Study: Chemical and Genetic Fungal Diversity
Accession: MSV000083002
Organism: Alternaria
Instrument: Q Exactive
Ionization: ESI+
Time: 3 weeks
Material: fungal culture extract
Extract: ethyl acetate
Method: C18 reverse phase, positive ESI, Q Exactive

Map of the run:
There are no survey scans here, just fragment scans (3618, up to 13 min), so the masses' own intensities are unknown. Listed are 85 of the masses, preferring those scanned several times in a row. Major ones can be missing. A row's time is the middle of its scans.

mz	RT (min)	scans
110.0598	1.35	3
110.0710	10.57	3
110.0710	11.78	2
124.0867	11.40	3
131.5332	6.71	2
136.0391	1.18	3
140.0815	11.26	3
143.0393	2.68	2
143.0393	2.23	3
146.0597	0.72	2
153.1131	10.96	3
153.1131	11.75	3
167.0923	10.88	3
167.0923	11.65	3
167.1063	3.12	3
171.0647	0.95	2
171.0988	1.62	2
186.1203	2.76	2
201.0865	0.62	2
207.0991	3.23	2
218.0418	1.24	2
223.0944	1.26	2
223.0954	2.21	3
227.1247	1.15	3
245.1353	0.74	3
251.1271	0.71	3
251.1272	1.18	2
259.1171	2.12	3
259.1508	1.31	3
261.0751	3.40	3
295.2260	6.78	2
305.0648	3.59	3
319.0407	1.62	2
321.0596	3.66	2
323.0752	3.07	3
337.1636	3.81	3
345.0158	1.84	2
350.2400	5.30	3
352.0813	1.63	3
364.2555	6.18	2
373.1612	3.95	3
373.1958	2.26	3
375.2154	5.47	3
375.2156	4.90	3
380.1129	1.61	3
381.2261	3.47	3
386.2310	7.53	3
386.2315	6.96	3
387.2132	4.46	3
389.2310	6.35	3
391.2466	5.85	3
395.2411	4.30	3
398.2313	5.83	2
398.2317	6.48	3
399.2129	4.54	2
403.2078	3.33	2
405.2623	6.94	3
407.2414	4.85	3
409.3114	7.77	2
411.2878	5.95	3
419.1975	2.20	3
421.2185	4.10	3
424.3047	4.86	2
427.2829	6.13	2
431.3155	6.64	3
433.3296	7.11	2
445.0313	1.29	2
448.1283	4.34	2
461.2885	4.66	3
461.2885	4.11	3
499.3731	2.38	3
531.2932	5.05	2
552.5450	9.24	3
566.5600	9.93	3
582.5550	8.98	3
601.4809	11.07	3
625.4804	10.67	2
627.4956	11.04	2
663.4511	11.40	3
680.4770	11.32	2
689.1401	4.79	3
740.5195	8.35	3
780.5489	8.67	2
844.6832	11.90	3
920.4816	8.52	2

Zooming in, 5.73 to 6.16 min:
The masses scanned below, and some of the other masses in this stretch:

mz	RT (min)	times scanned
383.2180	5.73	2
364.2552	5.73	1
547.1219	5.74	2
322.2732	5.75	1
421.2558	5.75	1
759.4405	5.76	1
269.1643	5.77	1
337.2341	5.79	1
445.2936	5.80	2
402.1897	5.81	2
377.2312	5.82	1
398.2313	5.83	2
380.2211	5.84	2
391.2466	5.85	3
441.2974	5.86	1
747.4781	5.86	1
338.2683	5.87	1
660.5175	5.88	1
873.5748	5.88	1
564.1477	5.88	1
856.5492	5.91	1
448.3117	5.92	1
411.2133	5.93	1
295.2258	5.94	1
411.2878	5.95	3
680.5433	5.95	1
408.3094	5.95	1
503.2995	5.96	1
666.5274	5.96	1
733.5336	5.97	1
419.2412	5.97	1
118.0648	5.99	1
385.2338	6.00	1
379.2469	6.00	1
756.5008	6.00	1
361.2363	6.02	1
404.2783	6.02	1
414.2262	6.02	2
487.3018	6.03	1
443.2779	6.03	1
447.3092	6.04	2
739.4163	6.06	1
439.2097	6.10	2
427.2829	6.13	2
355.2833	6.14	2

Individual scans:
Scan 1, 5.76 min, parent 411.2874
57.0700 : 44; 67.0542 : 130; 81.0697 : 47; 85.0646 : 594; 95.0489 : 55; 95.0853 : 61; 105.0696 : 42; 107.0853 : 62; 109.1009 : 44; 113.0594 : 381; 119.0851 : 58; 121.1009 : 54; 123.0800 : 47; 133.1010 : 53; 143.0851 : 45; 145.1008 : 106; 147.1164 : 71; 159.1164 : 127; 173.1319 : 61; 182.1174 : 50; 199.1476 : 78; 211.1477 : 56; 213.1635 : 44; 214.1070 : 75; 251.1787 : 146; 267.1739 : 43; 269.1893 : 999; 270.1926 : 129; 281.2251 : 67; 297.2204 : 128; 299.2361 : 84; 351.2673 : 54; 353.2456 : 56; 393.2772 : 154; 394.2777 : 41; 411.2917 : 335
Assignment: The ion is best explained as C27H39O3+.
Assigned peaks:
- 411.2917 precursor
- 393.2772 C27H37O2+
- 353.2456 C24H33O2+
- 351.2673 C25H35O+
- 299.2361 C21H31O+
- 297.2204 C21H29O+
- 281.2251 C21H29+
- 269.1893 C19H25O+
- 267.1739 C19H23O+
- 251.1787 C19H23+
- 213.1635 C16H21+
- 211.1477 C16H19+
- 199.1476 C15H19+
- 173.1319 C13H17+
- 159.1164 C12H15+
- 147.1164 C11H15+
- 145.1008 C11H13+
- 143.0851 C11H11+
- 133.1010 C10H13+
- 123.0800 C8H11O+
- 119.0851 C9H11+
- 113.0594 C6H9O2+
- 109.1009 C8H13+
- 107.0853 C8H11+
- 105.0696 C8H9+
- 95.0853 C7H11+
- 95.0489 C6H7O+
- 85.0646 C5H9O+
- 81.0697 C6H9+
- 67.0542 C5H7+
- 57.0700 C4H9+

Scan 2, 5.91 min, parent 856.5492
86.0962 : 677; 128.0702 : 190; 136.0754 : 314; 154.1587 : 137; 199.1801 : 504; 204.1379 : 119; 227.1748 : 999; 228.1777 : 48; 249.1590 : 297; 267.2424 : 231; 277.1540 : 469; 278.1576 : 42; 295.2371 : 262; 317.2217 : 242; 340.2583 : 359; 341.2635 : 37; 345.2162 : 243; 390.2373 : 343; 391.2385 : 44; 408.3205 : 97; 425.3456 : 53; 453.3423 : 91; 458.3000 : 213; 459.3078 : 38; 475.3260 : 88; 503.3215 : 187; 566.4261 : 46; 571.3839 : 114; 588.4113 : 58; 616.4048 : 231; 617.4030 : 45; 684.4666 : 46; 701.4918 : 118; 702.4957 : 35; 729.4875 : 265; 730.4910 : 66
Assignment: Small ions: 154.1587 C10H20N+, 136.0754 C8H10NO+, 128.0702 C6H10NO2+, 86.0962 C5H12N+. No formula scored well. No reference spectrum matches.

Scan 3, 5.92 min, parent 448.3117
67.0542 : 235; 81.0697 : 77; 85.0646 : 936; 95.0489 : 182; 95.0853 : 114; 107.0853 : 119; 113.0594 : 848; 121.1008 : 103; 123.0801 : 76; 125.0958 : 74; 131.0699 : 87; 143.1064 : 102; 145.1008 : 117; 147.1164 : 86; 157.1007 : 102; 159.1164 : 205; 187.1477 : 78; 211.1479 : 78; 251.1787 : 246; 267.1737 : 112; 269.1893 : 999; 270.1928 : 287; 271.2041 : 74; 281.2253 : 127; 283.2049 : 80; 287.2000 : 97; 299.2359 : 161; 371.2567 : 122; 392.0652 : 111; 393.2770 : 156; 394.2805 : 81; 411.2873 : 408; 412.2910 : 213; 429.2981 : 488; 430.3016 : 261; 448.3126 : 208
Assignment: Best ion formula, uncertain: C27H43O5+. What was isolated is the M+1 isotope of that ion.

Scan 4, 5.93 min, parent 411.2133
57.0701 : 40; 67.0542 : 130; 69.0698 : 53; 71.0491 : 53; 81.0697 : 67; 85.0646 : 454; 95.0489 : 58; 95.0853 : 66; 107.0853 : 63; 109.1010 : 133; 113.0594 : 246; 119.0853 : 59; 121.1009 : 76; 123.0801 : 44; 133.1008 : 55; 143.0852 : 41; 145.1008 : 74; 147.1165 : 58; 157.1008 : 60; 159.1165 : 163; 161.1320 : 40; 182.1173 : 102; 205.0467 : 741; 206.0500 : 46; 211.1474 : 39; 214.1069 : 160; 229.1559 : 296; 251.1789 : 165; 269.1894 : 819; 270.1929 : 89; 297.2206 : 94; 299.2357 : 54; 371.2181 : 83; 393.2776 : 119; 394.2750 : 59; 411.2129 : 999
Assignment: Ion C23H32NaO5+, likely [M+Na]+ of C23H32O5; structure open.
Assigned peaks:
- 411.2129 precursor
- 299.2357 C21H31O+
- 297.2206 C21H29O+
- 269.1894 C19H25O+
- 251.1789 C19H23+
- 229.1559 C14H22NaO+
- 211.1474 C16H19+
- 205.0467 C9H10NaO4+
- 161.1320 C12H17+
- 159.1165 C12H15+
- 157.1008 C12H13+
- 147.1165 C11H15+
- 145.1008 C11H13+
- 143.0852 C11H11+
- 133.1008 C10H13+
- 123.0801 C8H11O+
- 119.0853 C9H11+
- 113.0594 C6H9O2+
- 109.1010 C8H13+
- 107.0853 C8H11+
- 95.0853 C7H11+
- 95.0489 C6H7O+
- 85.0646 C5H9O+
- 81.0697 C6H9+
- 71.0491 C4H7O+
- 69.0698 C5H9+
- 67.0542 C5H7+
- 57.0701 C4H9+

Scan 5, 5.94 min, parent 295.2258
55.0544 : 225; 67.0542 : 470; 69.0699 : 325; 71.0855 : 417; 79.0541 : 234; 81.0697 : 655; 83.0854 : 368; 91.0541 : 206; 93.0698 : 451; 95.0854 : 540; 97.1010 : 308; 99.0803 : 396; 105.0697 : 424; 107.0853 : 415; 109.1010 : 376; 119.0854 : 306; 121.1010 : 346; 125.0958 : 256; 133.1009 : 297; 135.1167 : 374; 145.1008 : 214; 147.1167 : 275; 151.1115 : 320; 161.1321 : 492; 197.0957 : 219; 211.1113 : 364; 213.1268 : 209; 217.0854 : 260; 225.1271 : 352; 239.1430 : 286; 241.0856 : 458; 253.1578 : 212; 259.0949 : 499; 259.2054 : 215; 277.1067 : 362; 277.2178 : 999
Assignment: Composition C18H31O3+; not identified further.
Assigned peaks:
- 259.2054 C18H27O+
- 161.1321 C12H17+
- 151.1115 C10H15O+
- 147.1167 C11H15+
- 145.1008 C11H13+
- 135.1167 C10H15+
- 133.1009 C10H13+
- 125.0958 C8H13O+
- 119.0854 C9H11+
- 109.1010 C8H13+
- 107.0853 C8H11+
- 105.0697 C8H9+
- 99.0803 C6H11O+
- 97.1010 C7H13+
- 95.0854 C7H11+
- 93.0698 C7H9+
- 91.0541 C7H7+
- 83.0854 C6H11+
- 81.0697 C6H9+
- 79.0541 C6H7+
- 71.0855 C5H11+
- 69.0699 C5H9+
- 67.0542 C5H7+
- 55.0544 C4H7+

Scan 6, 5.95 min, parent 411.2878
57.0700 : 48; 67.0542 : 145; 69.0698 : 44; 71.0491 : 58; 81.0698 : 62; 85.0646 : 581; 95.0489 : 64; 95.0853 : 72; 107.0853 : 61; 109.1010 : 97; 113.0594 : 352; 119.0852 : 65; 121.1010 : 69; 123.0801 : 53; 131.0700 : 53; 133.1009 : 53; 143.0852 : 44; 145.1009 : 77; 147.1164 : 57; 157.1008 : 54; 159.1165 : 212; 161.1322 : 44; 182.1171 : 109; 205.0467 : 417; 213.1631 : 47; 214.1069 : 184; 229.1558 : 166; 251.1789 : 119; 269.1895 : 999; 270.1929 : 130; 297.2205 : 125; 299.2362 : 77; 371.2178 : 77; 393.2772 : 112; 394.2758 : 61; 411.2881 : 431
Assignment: Composition C27H39O3+; not identified further. Class: Steroids and steroid derivatives.
Assigned peaks:
- 411.2881 precursor
- 393.2772 C27H37O2+
- 299.2362 C21H31O+
- 297.2205 C21H29O+
- 269.1895 C19H25O+
- 251.1789 C19H23+
- 213.1631 C16H21+
- 161.1322 C12H17+
- 159.1165 C12H15+
- 157.1008 C12H13+
- 147.1164 C11H15+
- 145.1009 C11H13+
- 143.0852 C11H11+
- 133.1009 C10H13+
- 131.0700 C6H11O3+
- 123.0801 C8H11O+
- 119.0852 C9H11+
- 113.0594 C6H9O2+
- 109.1010 C8H13+
- 107.0853 C8H11+
- 95.0853 C7H11+
- 95.0489 C6H7O+
- 85.0646 C5H9O+
- 81.0698 C6H9+
- 71.0491 C4H7O+
- 69.0698 C5H9+
- 67.0542 C5H7+
- 57.0700 C4H9+

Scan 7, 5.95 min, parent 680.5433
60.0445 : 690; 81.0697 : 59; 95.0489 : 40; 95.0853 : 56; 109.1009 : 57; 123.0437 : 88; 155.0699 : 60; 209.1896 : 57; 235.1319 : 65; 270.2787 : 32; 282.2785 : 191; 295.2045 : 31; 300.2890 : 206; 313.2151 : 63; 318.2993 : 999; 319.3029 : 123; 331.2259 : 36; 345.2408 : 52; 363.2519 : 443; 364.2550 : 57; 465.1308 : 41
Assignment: Tentative formulas, best first: C40H74NO7+ 0.80. Top candidate: [M+H]+ of C40H73NO7. If C40H74NO7+: assigned product ions: 363.2519 C22H35O4+, 345.2408 C22H33O3+, 318.2993 C18H40NO3+, 313.2151 C21H29O2+, 300.2890 C18H38NO2+, 282.2785 C18H36NO+, 235.1319 C14H19O3+, 209.1896 C14H25O+, 155.0699 C8H11O3+, 123.0437 C7H7O2+, 109.1009 C8H13+, 95.0853 C7H11+, 95.0489 C6H7O+, 81.0697 C6H9+, 60.0445 C2H6NO+. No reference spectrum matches.

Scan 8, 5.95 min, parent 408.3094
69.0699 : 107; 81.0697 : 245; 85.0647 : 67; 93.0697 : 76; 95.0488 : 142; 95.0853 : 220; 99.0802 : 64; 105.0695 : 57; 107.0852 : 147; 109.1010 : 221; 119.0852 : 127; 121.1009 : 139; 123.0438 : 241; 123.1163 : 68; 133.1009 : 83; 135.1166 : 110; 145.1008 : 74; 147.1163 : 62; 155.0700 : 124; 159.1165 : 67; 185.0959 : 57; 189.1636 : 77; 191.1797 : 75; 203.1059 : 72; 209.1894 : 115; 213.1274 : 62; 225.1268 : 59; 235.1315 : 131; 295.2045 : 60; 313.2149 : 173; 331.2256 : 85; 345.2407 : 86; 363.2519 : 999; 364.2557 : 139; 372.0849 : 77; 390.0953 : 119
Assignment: Best ion formula, uncertain: C24H42NO4+.
Assigned peaks:
- 363.2519 C22H35O4+
- 345.2407 C22H33O3+
- 331.2256 C21H31O3+
- 313.2149 C21H29O2+
- 295.2045 C21H27O+
- 235.1315 C14H19O3+
- 213.1274 C15H17O+
- 209.1894 C14H25O+
- 203.1059 C13H15O2+
- 191.1797 C14H23+
- 189.1636 C14H21+
- 185.0959 C13H13O+
- 159.1165 C12H15+
- 155.0700 C8H11O3+
- 147.1163 C11H15+
- 145.1008 C11H13+
- 135.1166 C10H15+
- 133.1009 C10H13+
- 123.1163 C9H15+
- 123.0438 C7H7O2+
- 119.0852 C9H11+
- 109.1010 C8H13+
- 107.0852 C8H11+
- 105.0695 C8H9+
- 99.0802 C6H11O+
- 95.0853 C7H11+
- 95.0488 C6H7O+
- 93.0697 C7H9+
- 85.0647 C5H9O+
- 81.0697 C6H9+
- 69.0699 C5H9+

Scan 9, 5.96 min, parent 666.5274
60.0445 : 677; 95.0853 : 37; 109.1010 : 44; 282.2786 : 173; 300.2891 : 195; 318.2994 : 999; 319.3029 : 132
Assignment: Tentative formulas, best first: C39H72NO7+ 0.74. If C39H72NO7+: assigned ions: 318.2994 C18H40NO3+, 300.2891 C18H38NO2+, 282.2786 C18H36NO+, 109.1010 C8H13+, 60.0445 C2H6NO+. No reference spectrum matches.

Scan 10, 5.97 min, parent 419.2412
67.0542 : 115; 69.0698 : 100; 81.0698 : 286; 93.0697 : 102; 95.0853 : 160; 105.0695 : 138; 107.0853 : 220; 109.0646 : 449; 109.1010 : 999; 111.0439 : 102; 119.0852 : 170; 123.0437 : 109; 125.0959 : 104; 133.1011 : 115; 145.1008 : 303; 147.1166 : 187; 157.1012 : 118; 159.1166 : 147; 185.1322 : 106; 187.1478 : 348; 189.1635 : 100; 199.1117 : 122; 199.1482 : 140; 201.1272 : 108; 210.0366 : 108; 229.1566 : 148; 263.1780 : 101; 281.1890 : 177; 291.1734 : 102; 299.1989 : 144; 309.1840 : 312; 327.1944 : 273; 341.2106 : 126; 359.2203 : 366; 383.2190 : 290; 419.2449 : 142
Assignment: Composition C24H35O6+; not identified further. This scan alone may not settle the call.
Assigned peaks:
- 419.2449 precursor
- 359.2203 C22H31O4+
- 341.2106 C22H29O3+
- 327.1944 C21H27O3+
- 309.1840 C21H25O2+
- 299.1989 C20H27O2+
- 291.1734 C21H23O+
- 281.1890 C20H25O+
- 201.1272 C14H17O+
- 199.1482 C15H19+
- 199.1117 C14H15O+
- 189.1635 C14H21+
- 187.1478 C14H19+
- 185.1322 C14H17+
- 159.1166 C12H15+
- 157.1012 C12H13+
- 147.1166 C11H15+
- 145.1008 C11H13+
- 133.1011 C10H13+
- 125.0959 C8H13O+
- 123.0437 C7H7O2+
- 119.0852 C9H11+
- 111.0439 C6H7O2+
- 109.1010 C8H13+
- 109.0646 C7H9O+
- 107.0853 C8H11+
- 105.0695 C8H9+
- 95.0853 C7H11+
- 93.0697 C7H9+
- 81.0698 C6H9+
- 69.0698 C5H9+
- 67.0542 C5H7+

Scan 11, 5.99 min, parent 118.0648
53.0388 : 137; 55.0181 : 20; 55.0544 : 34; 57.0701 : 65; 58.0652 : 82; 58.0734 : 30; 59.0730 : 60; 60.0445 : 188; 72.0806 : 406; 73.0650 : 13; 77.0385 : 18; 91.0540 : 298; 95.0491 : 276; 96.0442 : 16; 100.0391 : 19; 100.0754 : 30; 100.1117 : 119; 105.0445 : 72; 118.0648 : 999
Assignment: Best ion formula, uncertain: C8H8N+.

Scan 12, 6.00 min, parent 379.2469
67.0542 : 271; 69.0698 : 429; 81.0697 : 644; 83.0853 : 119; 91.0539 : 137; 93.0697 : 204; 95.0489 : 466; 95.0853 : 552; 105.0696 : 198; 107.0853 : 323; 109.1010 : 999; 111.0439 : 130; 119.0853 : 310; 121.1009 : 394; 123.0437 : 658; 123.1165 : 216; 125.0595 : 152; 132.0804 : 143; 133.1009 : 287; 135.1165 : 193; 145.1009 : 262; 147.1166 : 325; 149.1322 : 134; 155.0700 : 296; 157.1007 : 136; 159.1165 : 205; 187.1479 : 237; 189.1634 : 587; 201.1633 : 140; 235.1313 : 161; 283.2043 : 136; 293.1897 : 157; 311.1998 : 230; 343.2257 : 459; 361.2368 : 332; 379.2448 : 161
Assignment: Ion C22H35O5+, likely [M+H]+ of C22H34O5; structure open. Class: Prenol lipids.
Assigned peaks:
- 379.2448 precursor
- 361.2368 C22H33O4+
- 343.2257 C22H31O3+
- 311.1998 C21H27O2+
- 293.1897 C21H25O+
- 283.2043 C20H27O+
- 235.1313 C14H19O3+
- 201.1633 C15H21+
- 189.1634 C14H21+
- 187.1479 C14H19+
- 159.1165 C12H15+
- 157.1007 C12H13+
- 155.0700 C8H11O3+
- 149.1322 C11H17+
- 147.1166 C11H15+
- 145.1009 C11H13+
- 135.1165 C10H15+
- 133.1009 C10H13+
- 125.0595 C7H9O2+
- 123.1165 C9H15+
- 123.0437 C7H7O2+
- 119.0853 C9H11+
- 111.0439 C6H7O2+
- 109.1010 C8H13+
- 107.0853 C8H11+
- 105.0696 C8H9+
- 95.0853 C7H11+
- 95.0489 C6H7O+
- 93.0697 C7H9+
- 91.0539 C7H7+
- 83.0853 C6H11+
- 81.0697 C6H9+
- 69.0698 C5H9+
- 67.0542 C5H7+

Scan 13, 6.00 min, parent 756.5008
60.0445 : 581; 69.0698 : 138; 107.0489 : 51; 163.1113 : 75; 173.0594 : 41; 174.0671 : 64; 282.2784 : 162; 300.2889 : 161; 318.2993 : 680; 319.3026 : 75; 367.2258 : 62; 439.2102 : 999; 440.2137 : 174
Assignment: Small ions: 163.1113 C11H15O+, 107.0489 C7H7O+, 69.0698 C5H9+, 60.0445 C2H6NO+. No formula scored well. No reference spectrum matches.

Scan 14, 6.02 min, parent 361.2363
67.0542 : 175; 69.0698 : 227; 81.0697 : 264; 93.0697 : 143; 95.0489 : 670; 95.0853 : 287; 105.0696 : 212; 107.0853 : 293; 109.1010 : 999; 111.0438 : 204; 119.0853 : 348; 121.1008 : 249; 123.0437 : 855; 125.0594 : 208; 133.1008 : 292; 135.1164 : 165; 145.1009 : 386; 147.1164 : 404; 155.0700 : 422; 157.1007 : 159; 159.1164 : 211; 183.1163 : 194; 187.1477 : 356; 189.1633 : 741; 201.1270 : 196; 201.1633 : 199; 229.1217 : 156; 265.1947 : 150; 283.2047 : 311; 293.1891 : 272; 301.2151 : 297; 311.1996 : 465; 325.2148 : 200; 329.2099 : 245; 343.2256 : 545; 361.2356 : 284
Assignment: Composition C22H33O4+; not identified further.
Assigned peaks:
- 361.2356 precursor
- 343.2256 C22H31O3+
- 329.2099 C21H29O3+
- 325.2148 C22H29O2+
- 311.1996 C21H27O2+
- 301.2151 C20H29O2+
- 293.1891 C21H25O+
- 283.2047 C20H27O+
- 265.1947 C20H25+
- 229.1217 C15H17O2+
- 201.1633 C15H21+
- 201.1270 C14H17O+
- 189.1633 C14H21+
- 187.1477 C14H19+
- 183.1163 C14H15+
- 159.1164 C12H15+
- 157.1007 C12H13+
- 155.0700 C8H11O3+
- 147.1164 C11H15+
- 145.1009 C11H13+
- 135.1164 C10H15+
- 133.1008 C10H13+
- 125.0594 C7H9O2+
- 123.0437 C7H7O2+
- 119.0853 C9H11+
- 111.0438 C6H7O2+
- 109.1010 C8H13+
- 107.0853 C8H11+
- 105.0696 C8H9+
- 95.0853 C7H11+
- 95.0489 C6H7O+
- 93.0697 C7H9+
- 81.0697 C6H9+
- 69.0698 C5H9+
- 67.0542 C5H7+

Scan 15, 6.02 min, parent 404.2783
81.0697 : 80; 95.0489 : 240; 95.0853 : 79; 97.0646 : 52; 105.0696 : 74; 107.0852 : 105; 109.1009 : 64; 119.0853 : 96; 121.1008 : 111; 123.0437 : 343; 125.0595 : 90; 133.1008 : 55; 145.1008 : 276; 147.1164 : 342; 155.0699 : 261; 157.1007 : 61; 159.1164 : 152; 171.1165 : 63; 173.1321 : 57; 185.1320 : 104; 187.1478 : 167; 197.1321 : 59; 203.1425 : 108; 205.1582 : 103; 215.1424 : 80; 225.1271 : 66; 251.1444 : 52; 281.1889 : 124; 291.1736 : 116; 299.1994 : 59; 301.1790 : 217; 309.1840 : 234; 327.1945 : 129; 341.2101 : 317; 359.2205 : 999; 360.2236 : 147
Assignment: Ion C24H38NO4+, likely [M+NH4]+ of C24H34O4; structure open.
Assigned peaks:
- 359.2205 C22H31O4+
- 341.2101 C22H29O3+
- 327.1945 C21H27O3+
- 309.1840 C21H25O2+
- 301.1790 C19H25O3+
- 299.1994 C20H27O2+
- 291.1736 C21H23O+
- 215.1424 C15H19O+
- 205.1582 C14H21O+
- 203.1425 C14H19O+
- 197.1321 C15H17+
- 187.1478 C14H19+
- 185.1320 C14H17+
- 173.1321 C13H17+
- 171.1165 C13H15+
- 159.1164 C12H15+
- 157.1007 C12H13+
- 155.0699 C8H11O3+
- 147.1164 C11H15+
- 145.1008 C11H13+
- 133.1008 C10H13+
- 125.0595 C7H9O2+
- 123.0437 C7H7O2+
- 119.0853 C9H11+
- 109.1009 C8H13+
- 107.0852 C8H11+
- 105.0696 C8H9+
- 97.0646 C6H9O+
- 95.0853 C7H11+
- 95.0489 C6H7O+
- 81.0697 C6H9+

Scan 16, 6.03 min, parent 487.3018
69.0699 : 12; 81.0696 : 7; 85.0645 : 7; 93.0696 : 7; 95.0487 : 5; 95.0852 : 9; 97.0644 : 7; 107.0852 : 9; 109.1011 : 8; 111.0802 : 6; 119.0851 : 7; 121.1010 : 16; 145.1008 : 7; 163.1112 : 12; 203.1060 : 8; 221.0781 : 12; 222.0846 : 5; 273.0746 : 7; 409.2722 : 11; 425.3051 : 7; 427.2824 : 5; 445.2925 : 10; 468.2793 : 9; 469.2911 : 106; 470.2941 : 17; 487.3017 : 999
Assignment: [M+Na]+ of C27H44O6; a weak lead is Ecdysone, CC(C(O)CCC(C)(C)O)C1CCC2(O)C3=CC(=O)C4CC(O)C(O)CC4(C)C3CCC12C or something close to it.
Assigned peaks:
- 487.3017 precursor
- 469.2911 C27H42NaO5+
- 445.2925 C25H42NaO5+
- 427.2824 C27H39O4+
- 409.2722 C27H37O3+
- 221.0781 C10H14NaO4+
- 203.1060 C13H15O2+
- 163.1112 C11H15O+
- 145.1008 C11H13+
- 119.0851 C9H11+
- 111.0802 C7H11O+
- 109.1011 C8H13+
- 107.0852 C8H11+
- 97.0644 C6H9O+
- 95.0852 C7H11+
- 95.0487 C6H7O+
- 93.0696 C7H9+
- 85.0645 C5H9O+
- 81.0696 C6H9+
- 69.0699 C5H9+
Ranked candidates for C27H44O6 [M+Na]+:
- Ecdysone, CC(C(O)CCC(C)(C)O)C1CCC2(O)C3=CC(=O)C4CC(O)C(O)CC4(C)C3CCC12C: 0.45
- CC(C)(O)CCC(O)C(C)(O)C1CCC2C3=CC(=O)C4CC(O)C(O)CC4(C)C3CCC21C: 0.11
- Ponasterone A, CC(C)CCC(O)C(C)(O)C1CCC2(O)C3=CC(=O)C4CC(O)C(O)CC4(C)C3CCC12C: 0.08
- 2-Deoxy-20-hydroxyecdysone, CC(C)(O)CCC(O)C(C)(O)C1CCC2(O)C3=CC(=O)C4CC(O)CCC4(C)C3CCC12C: 0.04
- other: 0.32

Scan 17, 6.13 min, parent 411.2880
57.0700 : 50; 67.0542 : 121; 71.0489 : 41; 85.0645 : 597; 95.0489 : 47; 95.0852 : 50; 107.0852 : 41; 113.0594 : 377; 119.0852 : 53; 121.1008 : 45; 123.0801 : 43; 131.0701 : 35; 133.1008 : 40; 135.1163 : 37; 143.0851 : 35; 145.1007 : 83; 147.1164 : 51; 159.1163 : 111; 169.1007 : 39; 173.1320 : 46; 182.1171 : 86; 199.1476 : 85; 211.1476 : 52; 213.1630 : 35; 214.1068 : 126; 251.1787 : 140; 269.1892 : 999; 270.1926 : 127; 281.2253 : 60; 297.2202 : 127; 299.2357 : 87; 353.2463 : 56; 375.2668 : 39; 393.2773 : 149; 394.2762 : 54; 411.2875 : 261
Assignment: Composition C27H39O3+; not identified further.
Assigned peaks:
- 411.2875 precursor
- 393.2773 C27H37O2+
- 353.2463 C24H33O2+
- 299.2357 C21H31O+
- 297.2202 C21H29O+
- 281.2253 C21H29+
- 269.1892 C19H25O+
- 251.1787 C19H23+
- 211.1476 C16H19+
- 199.1476 C15H19+
- 173.1320 C13H17+
- 159.1163 C12H15+
- 147.1164 C11H15+
- 145.1007 C11H13+
- 123.0801 C8H11O+
- 119.0852 C9H11+
- 113.0594 C6H9O2+
- 107.0852 C8H11+
- 95.0852 C7H11+
- 95.0489 C6H7O+
- 85.0645 C5H9O+
- 71.0489 C4H7O+
- 67.0542 C5H7+
- 57.0700 C4H9+

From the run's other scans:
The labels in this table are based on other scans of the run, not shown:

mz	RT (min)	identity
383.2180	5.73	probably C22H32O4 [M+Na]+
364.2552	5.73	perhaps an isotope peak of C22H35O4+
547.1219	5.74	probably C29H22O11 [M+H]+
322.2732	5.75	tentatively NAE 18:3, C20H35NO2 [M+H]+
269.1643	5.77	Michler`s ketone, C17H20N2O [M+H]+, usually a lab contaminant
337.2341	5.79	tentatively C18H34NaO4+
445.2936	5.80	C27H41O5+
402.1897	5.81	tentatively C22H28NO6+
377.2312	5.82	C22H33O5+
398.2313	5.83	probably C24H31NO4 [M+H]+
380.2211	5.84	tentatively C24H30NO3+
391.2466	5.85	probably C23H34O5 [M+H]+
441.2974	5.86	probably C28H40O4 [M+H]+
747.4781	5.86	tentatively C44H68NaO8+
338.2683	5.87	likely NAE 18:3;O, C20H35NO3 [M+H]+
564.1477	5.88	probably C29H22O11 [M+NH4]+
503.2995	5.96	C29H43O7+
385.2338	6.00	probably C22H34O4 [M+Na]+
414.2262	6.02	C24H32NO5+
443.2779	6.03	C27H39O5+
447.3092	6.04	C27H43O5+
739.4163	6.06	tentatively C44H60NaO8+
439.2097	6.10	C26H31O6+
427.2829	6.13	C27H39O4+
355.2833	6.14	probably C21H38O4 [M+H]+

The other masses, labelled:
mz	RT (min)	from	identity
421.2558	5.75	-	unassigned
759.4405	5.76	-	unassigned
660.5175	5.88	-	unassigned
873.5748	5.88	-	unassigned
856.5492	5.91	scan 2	unassigned
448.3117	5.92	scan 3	perhaps an isotope peak of C27H43O5+
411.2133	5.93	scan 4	probably C23H32O5 [M+Na]+
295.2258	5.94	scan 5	C18H31O3+
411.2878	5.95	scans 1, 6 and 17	C27H39O3+
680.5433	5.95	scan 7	unassigned
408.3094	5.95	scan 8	tentatively C24H42NO4+
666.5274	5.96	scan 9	unassigned
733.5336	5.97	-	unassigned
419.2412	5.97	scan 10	probably C24H35O6+
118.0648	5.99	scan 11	tentatively C8H8N+
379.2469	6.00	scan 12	probably C22H34O5 [M+H]+
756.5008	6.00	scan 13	unassigned
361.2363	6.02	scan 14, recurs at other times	C22H33O4+ (perhaps background, or a peak's tail)
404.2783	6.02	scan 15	probably C24H34O4 [M+NH4]+
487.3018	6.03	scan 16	tentatively Ecdysone or an isomer, C27H44O6 [M+Na]+